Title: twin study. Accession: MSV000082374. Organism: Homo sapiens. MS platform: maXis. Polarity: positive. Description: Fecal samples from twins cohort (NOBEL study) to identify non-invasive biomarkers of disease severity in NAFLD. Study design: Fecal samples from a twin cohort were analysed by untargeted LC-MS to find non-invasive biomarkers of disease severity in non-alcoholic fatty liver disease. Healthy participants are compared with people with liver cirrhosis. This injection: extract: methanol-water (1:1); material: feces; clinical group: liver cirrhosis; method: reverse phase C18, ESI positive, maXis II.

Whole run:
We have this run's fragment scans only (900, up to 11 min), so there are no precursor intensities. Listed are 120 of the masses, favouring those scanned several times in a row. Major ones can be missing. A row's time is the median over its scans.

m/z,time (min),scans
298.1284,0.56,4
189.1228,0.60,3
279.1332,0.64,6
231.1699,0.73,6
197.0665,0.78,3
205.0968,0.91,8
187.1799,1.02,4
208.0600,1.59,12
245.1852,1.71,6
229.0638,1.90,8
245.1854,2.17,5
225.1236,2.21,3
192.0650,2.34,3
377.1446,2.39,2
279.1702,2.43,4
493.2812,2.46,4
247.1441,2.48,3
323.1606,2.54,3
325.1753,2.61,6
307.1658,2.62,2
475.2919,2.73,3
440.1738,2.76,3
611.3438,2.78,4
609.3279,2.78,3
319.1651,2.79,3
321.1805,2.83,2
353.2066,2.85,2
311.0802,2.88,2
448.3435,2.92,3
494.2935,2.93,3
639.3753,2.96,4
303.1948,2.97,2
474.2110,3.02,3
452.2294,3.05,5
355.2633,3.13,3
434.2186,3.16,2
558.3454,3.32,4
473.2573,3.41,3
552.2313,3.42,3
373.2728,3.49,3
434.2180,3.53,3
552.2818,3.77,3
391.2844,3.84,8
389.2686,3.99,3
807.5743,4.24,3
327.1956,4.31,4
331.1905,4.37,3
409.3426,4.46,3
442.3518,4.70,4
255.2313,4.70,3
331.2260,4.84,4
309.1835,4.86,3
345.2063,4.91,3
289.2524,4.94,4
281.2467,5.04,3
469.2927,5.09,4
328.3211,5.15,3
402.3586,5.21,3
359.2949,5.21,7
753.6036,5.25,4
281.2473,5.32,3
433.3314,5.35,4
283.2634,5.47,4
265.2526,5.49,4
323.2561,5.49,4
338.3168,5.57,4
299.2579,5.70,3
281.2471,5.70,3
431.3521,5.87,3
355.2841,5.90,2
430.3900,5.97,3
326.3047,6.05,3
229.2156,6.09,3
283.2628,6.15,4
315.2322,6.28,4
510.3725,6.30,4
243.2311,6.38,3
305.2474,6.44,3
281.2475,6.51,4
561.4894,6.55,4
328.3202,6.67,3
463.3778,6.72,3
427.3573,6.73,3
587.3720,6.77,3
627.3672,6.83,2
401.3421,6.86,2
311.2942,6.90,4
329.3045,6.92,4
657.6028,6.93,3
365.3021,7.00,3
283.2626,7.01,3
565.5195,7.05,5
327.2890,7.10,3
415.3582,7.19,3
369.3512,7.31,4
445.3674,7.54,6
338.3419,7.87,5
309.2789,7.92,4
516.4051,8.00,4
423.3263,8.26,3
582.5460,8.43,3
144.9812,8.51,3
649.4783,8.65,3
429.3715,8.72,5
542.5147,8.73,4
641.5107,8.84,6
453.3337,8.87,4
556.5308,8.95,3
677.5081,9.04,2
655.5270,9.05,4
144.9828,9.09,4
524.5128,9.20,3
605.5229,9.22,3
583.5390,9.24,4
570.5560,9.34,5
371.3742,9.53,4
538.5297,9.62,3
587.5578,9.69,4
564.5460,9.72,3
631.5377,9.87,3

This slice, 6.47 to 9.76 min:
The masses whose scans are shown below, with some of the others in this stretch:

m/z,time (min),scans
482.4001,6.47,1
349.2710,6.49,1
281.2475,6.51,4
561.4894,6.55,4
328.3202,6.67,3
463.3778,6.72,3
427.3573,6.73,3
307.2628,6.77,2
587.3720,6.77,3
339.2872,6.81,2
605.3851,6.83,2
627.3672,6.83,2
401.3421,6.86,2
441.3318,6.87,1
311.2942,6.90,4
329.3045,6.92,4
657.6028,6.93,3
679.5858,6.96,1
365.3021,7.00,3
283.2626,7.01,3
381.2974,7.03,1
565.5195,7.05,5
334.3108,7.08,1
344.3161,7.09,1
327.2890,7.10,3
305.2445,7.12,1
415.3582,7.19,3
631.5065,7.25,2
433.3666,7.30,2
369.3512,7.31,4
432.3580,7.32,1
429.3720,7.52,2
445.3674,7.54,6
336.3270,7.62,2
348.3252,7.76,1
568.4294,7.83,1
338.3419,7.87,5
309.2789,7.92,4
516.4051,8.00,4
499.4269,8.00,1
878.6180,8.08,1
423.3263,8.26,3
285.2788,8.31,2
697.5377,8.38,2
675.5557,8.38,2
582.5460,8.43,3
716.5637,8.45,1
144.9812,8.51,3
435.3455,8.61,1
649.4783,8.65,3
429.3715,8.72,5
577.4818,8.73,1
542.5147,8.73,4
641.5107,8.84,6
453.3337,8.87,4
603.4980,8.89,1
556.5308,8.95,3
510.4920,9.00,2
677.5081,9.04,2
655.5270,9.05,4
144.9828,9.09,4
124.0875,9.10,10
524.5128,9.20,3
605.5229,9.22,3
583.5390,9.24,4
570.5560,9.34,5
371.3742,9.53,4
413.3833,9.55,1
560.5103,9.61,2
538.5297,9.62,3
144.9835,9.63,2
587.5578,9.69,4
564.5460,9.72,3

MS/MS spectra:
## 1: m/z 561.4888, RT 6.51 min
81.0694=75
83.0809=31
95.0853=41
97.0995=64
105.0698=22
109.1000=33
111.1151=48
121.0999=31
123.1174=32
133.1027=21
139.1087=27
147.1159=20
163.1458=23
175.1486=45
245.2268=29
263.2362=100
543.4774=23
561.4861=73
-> Composition C36H65O4+; not identified further. Class: Fatty Acyls.
Peaks: 81.0694 = C6H9+; 95.0853 = C7H11+; 105.0698 = C8H9+; 109.1000 = C8H13+; 121.0999 = C9H13+; 123.1174 = C9H15+; 147.1159 = C11H15+; 245.2268 = C18H29+; 263.2362 = C18H31O+; 543.4774 = C36H63O3+ loss of H2O; 561.4861 = C36H65O4+ precursor

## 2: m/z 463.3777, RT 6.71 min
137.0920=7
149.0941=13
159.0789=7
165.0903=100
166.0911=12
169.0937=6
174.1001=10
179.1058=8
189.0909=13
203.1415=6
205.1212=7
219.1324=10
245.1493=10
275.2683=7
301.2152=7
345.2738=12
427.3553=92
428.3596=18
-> Composition C29H51O4+; not identified further.
Peaks: 159.0789 = C11H11O+; 165.0903 = C10H13O2+; 179.1058 = C11H15O2+; 189.0909 = C12H13O2+; 203.1415 = C14H19O+; 205.1212 = C13H17O2+; 427.3553 = C29H47O2+ loss of 2 H2O

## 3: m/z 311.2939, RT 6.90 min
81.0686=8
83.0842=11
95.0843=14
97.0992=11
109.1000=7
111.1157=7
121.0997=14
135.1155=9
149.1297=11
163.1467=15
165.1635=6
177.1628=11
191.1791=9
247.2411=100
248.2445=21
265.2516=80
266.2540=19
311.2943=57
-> Ion C20H39O2+, likely [M+H]+ of C20H38O2; structure open. Class: Fatty Acyls.
Peaks: 81.0686 = C6H9+; 83.0842 = C6H11+; 95.0843 = C7H11+; 109.1000 = C8H13+; 111.1157 = C8H15+; 121.0997 = C9H13+; 135.1155 = C10H15+; 163.1467 = C12H19+; 165.1635 = C12H21+ loss of C8H18O2; 247.2411 = C18H31+; 265.2516 = C18H33O+ loss of C2H6O; 311.2943 = C20H39O2+ precursor

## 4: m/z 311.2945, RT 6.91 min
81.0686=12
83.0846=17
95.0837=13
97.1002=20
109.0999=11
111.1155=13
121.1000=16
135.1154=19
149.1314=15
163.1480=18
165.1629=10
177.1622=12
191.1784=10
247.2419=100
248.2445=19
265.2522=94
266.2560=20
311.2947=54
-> Ion C20H39O2+, likely [M+H]+ of C20H38O2; structure open. Class: Fatty Acyls.
Peaks: 81.0686 = C6H9+; 83.0846 = C6H11+; 97.1002 = C7H13+; 109.0999 = C8H13+; 111.1155 = C8H15+; 121.1000 = C9H13+; 135.1154 = C10H15+; 149.1314 = C11H17+; 163.1480 = C12H19+; 165.1629 = C12H21+ loss of C8H18O2; 247.2419 = C18H31+; 265.2522 = C18H33O+ loss of C2H6O; 311.2947 = C20H39O2+ precursor

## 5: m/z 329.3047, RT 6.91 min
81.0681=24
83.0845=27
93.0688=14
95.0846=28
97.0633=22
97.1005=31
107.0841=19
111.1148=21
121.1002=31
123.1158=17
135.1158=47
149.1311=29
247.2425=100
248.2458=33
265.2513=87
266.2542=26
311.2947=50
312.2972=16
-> Ion C20H41O3+, likely [M+H]+ of C20H40O3; structure open. Class: Fatty Acyls.
Peaks: 83.0845 = C6H11+; 93.0688 = C7H9+; 95.0846 = C7H11+; 97.1005 = C7H13+; 107.0841 = C8H11+; 121.1002 = C9H13+; 123.1158 = C9H15+; 135.1158 = C10H15+; 149.1311 = C11H17+; 247.2425 = C18H31+; 265.2513 = C18H33O+; 311.2947 = C20H39O2+ loss of H2O
Structure candidates for C20H40O3 [M+H]+, most likely first: ethyl 12-hydroxyoctadecanoate, CCCCCCC(O)CCCCCCCCCCC(=O)OCC 9%; ethyl 10-hydroxyoctadecanoate, CCCCCCCCC(O)CCCCCCCCC(=O)OCC 7%; ethyl 9-hydroxyoctadecanoate, CCCCCCCCCC(O)CCCCCCCC(=O)OCC 6%; something else 78%

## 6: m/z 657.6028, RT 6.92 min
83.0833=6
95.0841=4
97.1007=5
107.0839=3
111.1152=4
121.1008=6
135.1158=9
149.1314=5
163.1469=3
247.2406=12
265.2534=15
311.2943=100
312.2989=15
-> Composition C40H81O6+; not identified further. Class: Fatty Acyls.
Peaks: 97.1007 = C7H13+; 121.1008 = C9H13+; 135.1158 = C10H15+; 149.1314 = C11H17+; 247.2406 = C18H31+; 311.2943 = C20H39O2+

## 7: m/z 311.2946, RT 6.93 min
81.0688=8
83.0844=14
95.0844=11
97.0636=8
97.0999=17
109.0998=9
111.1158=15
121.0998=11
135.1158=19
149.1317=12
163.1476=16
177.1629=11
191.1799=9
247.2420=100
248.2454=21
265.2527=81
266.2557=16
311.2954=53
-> Comes out with scan 5, and the two masses fit one molecule, C20H40O3, as [M+H]+ there and [M+H-H2O]+ here. Going by this scan only: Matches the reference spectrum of FA 18:1 ethyl ester: C20H38O2, ion [M+H]+. Belongs to fatty acid ester.
Peaks: 81.0688 = C6H9+; 83.0844 = C6H11+; 95.0844 = C7H11+; 97.0636 = C6H9O+; 97.0999 = C7H13+; 109.0998 = C8H13+; 111.1158 = C8H15+; 121.0998 = C9H13+; 135.1158 = C10H15+; 149.1317 = C11H17+; 163.1476 = C12H19+; 247.2420 = C18H31+; 265.2527 = C18H33O+ loss of C2H6O; 311.2954 = C20H39O2+ precursor

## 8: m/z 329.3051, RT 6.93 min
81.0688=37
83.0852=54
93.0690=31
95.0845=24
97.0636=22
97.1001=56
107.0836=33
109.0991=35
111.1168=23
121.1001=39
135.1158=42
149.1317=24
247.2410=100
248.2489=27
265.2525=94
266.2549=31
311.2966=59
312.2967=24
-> Ion C20H41O3+, likely [M+H]+ of C20H40O3; structure open. Class: Fatty Acyls.
Peaks: 81.0688 = C6H9+; 83.0852 = C6H11+; 93.0690 = C7H9+; 95.0845 = C7H11+; 97.0636 = C6H9O+; 97.1001 = C7H13+; 111.1168 = C8H15+; 121.1001 = C9H13+; 135.1158 = C10H15+; 149.1317 = C11H17+; 247.2410 = C18H31+; 265.2525 = C18H33O+
Structure candidates for C20H40O3 [M+H]+, most likely first: ethyl 12-hydroxyoctadecanoate, CCCCCCC(O)CCCCCCCCCCC(=O)OCC 9%; ethyl 10-hydroxyoctadecanoate, CCCCCCCCC(O)CCCCCCCCC(=O)OCC 7%; ethyl 9-hydroxyoctadecanoate, CCCCCCCCCC(O)CCCCCCCC(=O)OCC 6%; something else 78%

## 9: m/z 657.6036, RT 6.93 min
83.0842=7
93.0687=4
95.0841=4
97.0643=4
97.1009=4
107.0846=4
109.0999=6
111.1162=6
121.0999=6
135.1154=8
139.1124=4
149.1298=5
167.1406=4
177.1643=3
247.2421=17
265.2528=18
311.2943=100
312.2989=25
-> Composition C40H81O6+; not identified further. Class: Fatty Acyls.
Peaks: 83.0842 = C6H11+; 97.0643 = C6H9O+; 107.0846 = C8H11+; 109.0999 = C8H13+; 111.1162 = C8H15+; 121.0999 = C9H13+; 135.1154 = C10H15+; 247.2421 = C18H31+; 265.2528 = C18H33O+; 311.2943 = C20H39O2+

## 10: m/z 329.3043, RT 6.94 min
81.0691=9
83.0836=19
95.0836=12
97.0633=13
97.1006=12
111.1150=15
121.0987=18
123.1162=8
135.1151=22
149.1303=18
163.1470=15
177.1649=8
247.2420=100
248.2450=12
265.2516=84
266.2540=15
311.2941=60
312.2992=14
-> Ion C20H41O3+, likely [M+H]+ of C20H40O3; structure open. Class: Fatty Acyls.
Peaks: 81.0691 = C6H9+; 97.1006 = C7H13+; 123.1162 = C9H15+; 163.1470 = C12H19+; 247.2420 = C18H31+; 265.2516 = C18H33O+; 311.2941 = C20H39O2+ loss of H2O
Structure candidates for C20H40O3 [M+H]+, most likely first: ethyl 12-hydroxyoctadecanoate, CCCCCCC(O)CCCCCCCCCCC(=O)OCC 9%; ethyl 10-hydroxyoctadecanoate, CCCCCCCCC(O)CCCCCCCCC(=O)OCC 7%; ethyl 9-hydroxyoctadecanoate, CCCCCCCCCC(O)CCCCCCCC(=O)OCC 6%; something else 78%

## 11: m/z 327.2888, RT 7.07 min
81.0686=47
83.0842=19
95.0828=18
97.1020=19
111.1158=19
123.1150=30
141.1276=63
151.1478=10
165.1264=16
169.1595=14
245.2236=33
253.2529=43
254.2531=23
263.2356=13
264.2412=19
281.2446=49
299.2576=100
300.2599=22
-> Ion C20H39O3+, likely [M+H]+ of C20H38O3; structure open.
Peaks: 81.0686 = C6H9+; 83.0842 = C6H11+; 111.1158 = C8H15+; 141.1276 = C9H17O+ loss of C11H22O2; 151.1478 = C11H19+ loss of C9H20O3; 165.1264 = C11H17O+; 253.2529 = C17H33O+ loss of C3H6O2; 263.2356 = C18H31O+; 281.2446 = C18H33O2+ loss of C2H6O; 299.2576 = C18H35O3+ loss of C2H4
Structure candidates for C20H38O3 [M+H]+, most likely first: ethyl 10-oxooctadecanoate, CCCCCCCCC(=O)CCCCCCCCC(=O)OCC 25%; something else 75%

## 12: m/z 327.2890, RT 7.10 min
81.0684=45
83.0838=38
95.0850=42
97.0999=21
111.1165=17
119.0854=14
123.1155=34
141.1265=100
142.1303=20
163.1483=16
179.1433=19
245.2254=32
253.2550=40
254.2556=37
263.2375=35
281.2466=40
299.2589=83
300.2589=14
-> Ion C20H39O3+, likely [M+H]+ of C20H38O3; structure open.
Peaks: 95.0850 = C7H11+; 97.0999 = C7H13+; 111.1165 = C8H15+; 119.0854 = C9H11+; 123.1155 = C9H15+; 141.1265 = C9H17O+ loss of C11H22O2; 163.1483 = C12H19+; 179.1433 = C12H19O+; 245.2254 = C18H29+; 263.2375 = C18H31O+; 281.2466 = C18H33O2+ loss of C2H6O
Structure candidates for C20H38O3 [M+H]+, most likely first: ethyl 10-oxooctadecanoate, CCCCCCCCC(=O)CCCCCCCCC(=O)OCC 25%; something else 75%

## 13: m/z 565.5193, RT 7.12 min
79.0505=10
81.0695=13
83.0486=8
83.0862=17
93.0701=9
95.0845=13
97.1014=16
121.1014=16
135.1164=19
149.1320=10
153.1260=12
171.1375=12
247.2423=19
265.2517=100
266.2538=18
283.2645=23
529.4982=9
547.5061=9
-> Composition C36H69O4+; not identified further. Class: Fatty Acyls.
Peaks: 81.0695 = C6H9+; 83.0486 = C5H7O+; 83.0862 = C6H11+; 93.0701 = C7H9+; 95.0845 = C7H11+; 97.1014 = C7H13+; 121.1014 = C9H13+; 135.1164 = C10H15+; 149.1320 = C11H17+; 153.1260 = C10H17O+; 171.1375 = C10H19O2+; 247.2423 = C18H31+; 265.2517 = C18H33O+; 529.4982 = C36H65O2+ loss of 2 H2O; 547.5061 = C36H67O3+ loss of H2O

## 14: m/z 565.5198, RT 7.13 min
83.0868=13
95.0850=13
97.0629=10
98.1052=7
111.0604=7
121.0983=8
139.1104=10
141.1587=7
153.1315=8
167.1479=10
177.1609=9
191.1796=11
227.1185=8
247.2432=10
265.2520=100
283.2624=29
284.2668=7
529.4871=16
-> Composition C36H69O4+; not identified further. Class: Fatty Acyls.
Peaks: 95.0850 = C7H11+; 139.1104 = C9H15O+; 191.1796 = C14H23+; 265.2520 = C18H33O+; 283.2624 = C18H35O2+

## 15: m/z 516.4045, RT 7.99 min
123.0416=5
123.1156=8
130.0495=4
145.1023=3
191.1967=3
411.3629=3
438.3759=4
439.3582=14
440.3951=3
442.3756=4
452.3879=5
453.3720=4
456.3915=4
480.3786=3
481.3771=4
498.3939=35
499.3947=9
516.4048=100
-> Composition C32H54NO4+; not identified further. This scan alone may not settle the call.
Peaks: 123.1156 = C9H15+; 130.0495 = C5H8NO3+; 411.3629 = C29H47O+ loss of C3H7NO3; 452.3879 = C31H50NO+ loss of CH2O2 + H2O; 453.3720 = C31H49O2+ loss of CH5NO2; 456.3915 = C31H52O2+•; 480.3786 = C32H50NO2+ loss of 2 H2O; 498.3939 = C32H52NO3+ loss of H2O; 516.4048 = C32H54NO4+ precursor

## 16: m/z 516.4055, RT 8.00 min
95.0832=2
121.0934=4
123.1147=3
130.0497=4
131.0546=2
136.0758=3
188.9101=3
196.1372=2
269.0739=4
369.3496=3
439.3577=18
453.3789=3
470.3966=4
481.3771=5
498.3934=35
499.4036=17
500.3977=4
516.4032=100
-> Composition C32H54NO4+; not identified further.
Peaks: 130.0497 = C5H8NO3+; 136.0758 = C8H10NO+; 369.3496 = C27H45+ loss of C5H9NO4; 439.3577 = C30H47O2+ loss of C2H7NO2; 470.3966 = C31H52NO2+ loss of CH2O2; 498.3934 = C32H52NO3+ loss of H2O; 516.4032 = C32H54NO4+ precursor

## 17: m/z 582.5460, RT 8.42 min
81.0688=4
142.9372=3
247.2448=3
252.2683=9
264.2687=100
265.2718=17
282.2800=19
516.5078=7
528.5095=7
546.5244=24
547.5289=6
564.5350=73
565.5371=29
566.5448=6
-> Ion C36H72NO4+, likely [M+H]+ of C36H71NO4; structure open. Class: Sphingolipids.
Peaks: 252.2683 = C17H34N+; 264.2687 = C18H34N+; 546.5244 = C36H68NO2+ loss of 2 H2O; 564.5350 = C36H70NO3+ loss of H2O

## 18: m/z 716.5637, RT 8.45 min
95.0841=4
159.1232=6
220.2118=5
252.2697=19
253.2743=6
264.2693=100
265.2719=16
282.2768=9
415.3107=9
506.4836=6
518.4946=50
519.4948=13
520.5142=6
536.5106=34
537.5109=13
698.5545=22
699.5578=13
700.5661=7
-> Composition C40H78NO9+; not identified further. This scan alone may not settle the call.

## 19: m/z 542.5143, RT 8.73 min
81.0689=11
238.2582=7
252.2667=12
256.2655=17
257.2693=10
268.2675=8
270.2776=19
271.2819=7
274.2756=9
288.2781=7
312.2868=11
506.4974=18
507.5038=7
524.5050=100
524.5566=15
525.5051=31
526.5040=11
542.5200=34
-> Composition C33H68NO4+; not identified further.
Peaks: 81.0689 = C6H9+; 252.2667 = C17H34N+; 270.2776 = C17H36NO+; 312.2868 = C19H38NO2+; 524.5050 = C33H66NO3+ loss of H2O

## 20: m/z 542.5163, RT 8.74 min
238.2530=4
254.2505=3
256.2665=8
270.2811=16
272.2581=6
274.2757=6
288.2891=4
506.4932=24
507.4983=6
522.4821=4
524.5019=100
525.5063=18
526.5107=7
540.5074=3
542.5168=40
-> Ion C33H68NO4+, likely [M+H]+ of C33H67NO4; structure open.
Peaks: 272.2581 = C16H34NO2+; 288.2891 = C17H38NO2+; 506.4932 = C33H64NO2+ loss of 2 H2O; 524.5019 = C33H66NO3+ loss of H2O; 542.5168 = C33H68NO4+ precursor

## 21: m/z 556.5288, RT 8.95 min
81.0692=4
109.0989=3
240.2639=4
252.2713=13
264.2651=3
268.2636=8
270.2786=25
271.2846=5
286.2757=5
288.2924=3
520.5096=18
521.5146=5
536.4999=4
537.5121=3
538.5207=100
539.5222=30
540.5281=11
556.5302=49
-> Ion C34H70NO4+, likely [M+H]+ of C34H69NO4; structure open.
Peaks: 268.2636 = C17H34NO+; 270.2786 = C17H36NO+; 520.5096 = C34H66NO2+ loss of 2 H2O; 538.5207 = C34H68NO3+ loss of H2O; 556.5302 = C34H70NO4+ precursor

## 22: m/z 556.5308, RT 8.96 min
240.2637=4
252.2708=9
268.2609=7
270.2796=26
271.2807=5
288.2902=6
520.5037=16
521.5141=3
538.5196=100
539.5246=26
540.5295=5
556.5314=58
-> Ion C34H70NO4+, likely [M+H]+ of C34H69NO4; structure open.
Peaks: 268.2609 = C17H34NO+; 270.2796 = C17H36NO+; 288.2902 = C17H38NO2+; 520.5037 = C34H66NO2+ loss of 2 H2O; 538.5196 = C34H68NO3+ loss of H2O; 556.5314 = C34H70NO4+ precursor

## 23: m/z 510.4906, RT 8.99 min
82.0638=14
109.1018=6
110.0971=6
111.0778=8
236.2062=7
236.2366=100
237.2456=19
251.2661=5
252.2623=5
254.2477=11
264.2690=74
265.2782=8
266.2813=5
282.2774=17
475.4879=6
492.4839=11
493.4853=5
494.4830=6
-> Tentatively the lipid Cer 32:1;O2 (C32H63NO3, [M+H]+). This scan alone may not settle the call.
Peaks: 82.0638 = C5H8N+; 109.1018 = C8H13+; 236.2366 = C16H30N+; 254.2477 = C16H32NO+; 264.2690 = C18H34N+; 282.2774 = C18H36NO+

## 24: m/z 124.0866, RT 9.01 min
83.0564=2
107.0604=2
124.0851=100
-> Composition C6H10N3+; not identified further.
Peaks: 107.0604 = C6H7N2+ loss of NH3; 124.0851 = C6H10N3+ precursor

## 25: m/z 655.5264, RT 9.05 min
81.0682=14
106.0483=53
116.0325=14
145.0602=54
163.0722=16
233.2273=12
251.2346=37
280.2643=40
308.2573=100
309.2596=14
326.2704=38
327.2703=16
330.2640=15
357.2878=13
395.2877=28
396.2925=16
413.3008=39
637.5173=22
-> Ion C37H71N2O7+, likely [M+H]+ of C37H70N2O7; structure open. Class: Carboxylic acids and derivatives.
Peaks: 145.0602 = C5H9N2O3+; 251.2346 = C17H31O+; 308.2573 = C19H34NO2+; 326.2704 = C22H34N2+•; 330.2640 = C18H36NO4+; 357.2878 = C23H37N2O+; 395.2877 = C22H39N2O4+; 396.2925 = C19H42NO7+; 413.3008 = C22H41N2O5+
Structure candidates for C37H70N2O7 [M+H]+, most likely first: CC(C)CCCCCCCCCCCC(=O)OC(CCCCCCCCCCCC(C)C)CC(=O)NCC(=O)NC(CO)C(=O)O 49%; NAGlySer 15:0/17:0, CCCCCCCCCCCCCCC(=O)OC(CCCCCCCC)CCCCCCCC(=O)NCC(=O)NC(CO)C(=O)O 5%; something else 46%

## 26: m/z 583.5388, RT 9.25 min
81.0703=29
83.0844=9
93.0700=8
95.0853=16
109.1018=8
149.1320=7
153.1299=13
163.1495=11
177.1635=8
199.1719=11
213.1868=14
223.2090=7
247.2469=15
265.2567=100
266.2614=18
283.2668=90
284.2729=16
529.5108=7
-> Fragments with one fitting formula: 149.1320 C11H17+, 95.0853 C7H11+, 93.0700 C7H9+, 83.0844 C6H11+, 81.0703 C6H9+. No confident formula. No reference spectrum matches.

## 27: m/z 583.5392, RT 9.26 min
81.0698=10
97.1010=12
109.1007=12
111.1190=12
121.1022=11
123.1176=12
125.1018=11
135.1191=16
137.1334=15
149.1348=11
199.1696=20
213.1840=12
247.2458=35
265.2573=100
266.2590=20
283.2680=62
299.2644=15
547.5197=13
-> Fragments with one fitting formula: 109.1007 C8H13+, 97.1010 C7H13+, 81.0698 C6H9+. No confident formula. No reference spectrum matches.

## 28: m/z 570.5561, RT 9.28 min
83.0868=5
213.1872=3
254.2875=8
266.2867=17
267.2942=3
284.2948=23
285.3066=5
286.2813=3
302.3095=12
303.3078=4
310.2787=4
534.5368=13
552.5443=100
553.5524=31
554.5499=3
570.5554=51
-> Mass differences fit H2O to 552.5443. Candidate ion formulas, none certain: C34H72N3O3+, score 0.11. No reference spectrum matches.

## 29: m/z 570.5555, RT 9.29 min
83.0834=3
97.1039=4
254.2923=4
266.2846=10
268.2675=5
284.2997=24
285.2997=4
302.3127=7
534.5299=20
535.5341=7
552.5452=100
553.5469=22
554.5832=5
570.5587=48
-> Mass differences fit H2O to 552.5452. Candidate ion formulas, none certain: C34H72N3O3+, score 0.08. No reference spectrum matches.

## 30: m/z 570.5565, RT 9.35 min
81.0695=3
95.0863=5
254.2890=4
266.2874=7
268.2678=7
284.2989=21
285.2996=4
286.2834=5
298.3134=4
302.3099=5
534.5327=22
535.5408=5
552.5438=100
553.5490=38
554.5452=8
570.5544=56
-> Mass differences fit H2O to 552.5438, 2 H2O to 534.5327. Candidate ion formulas, none certain: C34H72N3O3+, score 0.09. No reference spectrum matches.

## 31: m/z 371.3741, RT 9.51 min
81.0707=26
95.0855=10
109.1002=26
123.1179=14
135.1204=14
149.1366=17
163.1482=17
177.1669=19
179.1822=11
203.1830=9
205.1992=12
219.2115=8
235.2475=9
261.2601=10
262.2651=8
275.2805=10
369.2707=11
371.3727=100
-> Fragments with one fitting formula: 163.1482 C12H19+, 109.1002 C8H13+, 95.0855 C7H11+. No confident formula. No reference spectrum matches.

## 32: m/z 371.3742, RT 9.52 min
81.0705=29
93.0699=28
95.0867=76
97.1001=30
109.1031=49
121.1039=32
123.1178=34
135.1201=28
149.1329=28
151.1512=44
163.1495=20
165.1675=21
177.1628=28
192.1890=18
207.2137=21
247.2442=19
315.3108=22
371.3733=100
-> Mass differences fit C4H8 to 315.3108. Fragments with one fitting formula: 149.1329 C11H17+, 97.1001 C7H13+, 93.0699 C7H9+, 81.0705 C6H9+. No confident formula. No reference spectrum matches.

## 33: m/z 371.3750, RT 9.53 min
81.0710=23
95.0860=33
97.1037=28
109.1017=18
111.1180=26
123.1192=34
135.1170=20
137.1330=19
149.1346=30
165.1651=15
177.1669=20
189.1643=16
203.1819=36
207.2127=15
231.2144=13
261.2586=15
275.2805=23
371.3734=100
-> Fragments with one fitting formula: 137.1330 C10H17+, 135.1170 C10H15+, 109.1017 C8H13+, 95.0860 C7H11+. No confident formula. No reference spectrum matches.

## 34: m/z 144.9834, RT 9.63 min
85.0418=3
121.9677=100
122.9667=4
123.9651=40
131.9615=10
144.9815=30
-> Best ion formula, uncertain: C5H2N2NaS+. This scan alone may not settle the call. Some main peaks are unassigned, so the spectrum may be mixed.

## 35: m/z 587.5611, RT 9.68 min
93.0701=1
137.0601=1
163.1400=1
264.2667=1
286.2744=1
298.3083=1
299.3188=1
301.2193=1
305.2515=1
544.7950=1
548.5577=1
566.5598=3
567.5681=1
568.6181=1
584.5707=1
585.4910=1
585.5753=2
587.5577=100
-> Fragments with one fitting formula: 137.0601 C8H9O2+, 93.0701 C7H9+. No confident formula. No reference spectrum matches.

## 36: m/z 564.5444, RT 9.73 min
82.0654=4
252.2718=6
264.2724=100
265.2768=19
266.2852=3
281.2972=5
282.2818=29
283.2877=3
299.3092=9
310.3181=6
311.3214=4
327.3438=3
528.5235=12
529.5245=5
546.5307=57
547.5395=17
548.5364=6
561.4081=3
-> Mass differences fit H2O to 546.5307, 2 H2O to 528.5235. No confident formula. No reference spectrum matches.

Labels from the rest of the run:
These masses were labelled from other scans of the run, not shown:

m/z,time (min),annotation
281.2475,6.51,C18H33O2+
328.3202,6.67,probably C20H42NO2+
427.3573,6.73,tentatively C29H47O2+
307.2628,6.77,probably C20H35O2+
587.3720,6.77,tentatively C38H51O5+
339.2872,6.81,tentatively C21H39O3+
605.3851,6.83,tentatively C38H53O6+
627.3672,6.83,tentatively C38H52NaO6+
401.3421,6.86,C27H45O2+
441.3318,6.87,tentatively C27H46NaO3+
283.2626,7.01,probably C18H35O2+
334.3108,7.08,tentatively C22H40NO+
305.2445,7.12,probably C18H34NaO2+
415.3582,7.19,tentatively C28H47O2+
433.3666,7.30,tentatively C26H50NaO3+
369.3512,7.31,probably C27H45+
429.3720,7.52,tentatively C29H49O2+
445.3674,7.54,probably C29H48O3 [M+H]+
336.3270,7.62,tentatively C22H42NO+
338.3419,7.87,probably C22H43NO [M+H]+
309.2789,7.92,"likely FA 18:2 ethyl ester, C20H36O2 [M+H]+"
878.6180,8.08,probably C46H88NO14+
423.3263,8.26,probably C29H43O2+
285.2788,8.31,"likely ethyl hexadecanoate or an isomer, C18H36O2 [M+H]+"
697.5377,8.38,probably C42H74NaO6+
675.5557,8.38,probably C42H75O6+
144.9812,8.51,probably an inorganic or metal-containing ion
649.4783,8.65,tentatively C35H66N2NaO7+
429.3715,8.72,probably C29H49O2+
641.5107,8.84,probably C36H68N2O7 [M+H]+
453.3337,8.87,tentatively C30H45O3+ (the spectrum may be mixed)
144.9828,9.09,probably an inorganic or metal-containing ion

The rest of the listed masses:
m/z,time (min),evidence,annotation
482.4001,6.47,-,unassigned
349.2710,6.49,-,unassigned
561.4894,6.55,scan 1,C36H65O4+
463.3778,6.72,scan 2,C29H51O4+
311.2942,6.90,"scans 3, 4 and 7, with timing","putatively FA 18:1 ethyl ester, C20H38O2 [M+H]+, though it may just be [M+H-H2O]+ of the molecule that gives 329.3045 (C20H40O3)"
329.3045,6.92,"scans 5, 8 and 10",probably C20H40O3 [M+H]+
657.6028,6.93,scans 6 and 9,C40H81O6+
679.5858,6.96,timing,probably [2M+Na]+ of the molecule that gives 329.3045 (C20H40O3)
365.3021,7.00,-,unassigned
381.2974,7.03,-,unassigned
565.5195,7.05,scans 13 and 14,C36H69O4+
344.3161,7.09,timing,probably [M+NH4]+ of the molecule that gives 327.2890 (C20H38O3)
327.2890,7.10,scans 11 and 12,probably C20H38O3 [M+H]+
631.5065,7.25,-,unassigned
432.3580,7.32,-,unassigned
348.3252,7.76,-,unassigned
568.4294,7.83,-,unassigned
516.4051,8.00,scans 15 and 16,probably C32H54NO4+
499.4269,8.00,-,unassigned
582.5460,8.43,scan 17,probably C36H71NO4 [M+H]+
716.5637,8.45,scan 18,probably C40H78NO9+
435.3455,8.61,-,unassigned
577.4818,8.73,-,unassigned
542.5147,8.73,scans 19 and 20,probably C33H67NO4 [M+H]+
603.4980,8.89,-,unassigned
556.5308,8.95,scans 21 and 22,probably C34H69NO4 [M+H]+
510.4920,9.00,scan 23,"tentatively Cer 32:1;O2, C32H63NO3 [M+H]+"
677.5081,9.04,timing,probably [M+Na]+ of the molecule that gives 655.5270 (C37H70N2O7)
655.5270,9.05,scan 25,probably C37H70N2O7 [M+H]+
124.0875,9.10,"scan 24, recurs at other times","C6H10N3+ (perhaps background, or a peak's tail)"
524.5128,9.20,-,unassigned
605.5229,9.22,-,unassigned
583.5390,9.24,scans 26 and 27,unassigned
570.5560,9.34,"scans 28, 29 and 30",unassigned
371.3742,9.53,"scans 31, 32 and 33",unassigned
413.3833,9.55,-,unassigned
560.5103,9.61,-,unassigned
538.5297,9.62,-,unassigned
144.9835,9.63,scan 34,tentatively C5H2N2NaS+ (the spectrum may be mixed)
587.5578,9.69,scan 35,unassigned
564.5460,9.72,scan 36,unassigned

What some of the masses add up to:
- At 6.92 min, 2 masses probably come from one molecule, C20H40O3: 329.3045 [M+H]+ and 679.5858 [2M+Na]+.
- At 7.10 min, 2 masses probably come from one molecule, C20H38O3: 327.2890 [M+H]+ and 344.3161 [M+NH4]+.
- At 9.05 min, 2 masses probably come from one molecule, C37H70N2O7: 655.5270 [M+H]+ and 677.5081 [M+Na]+.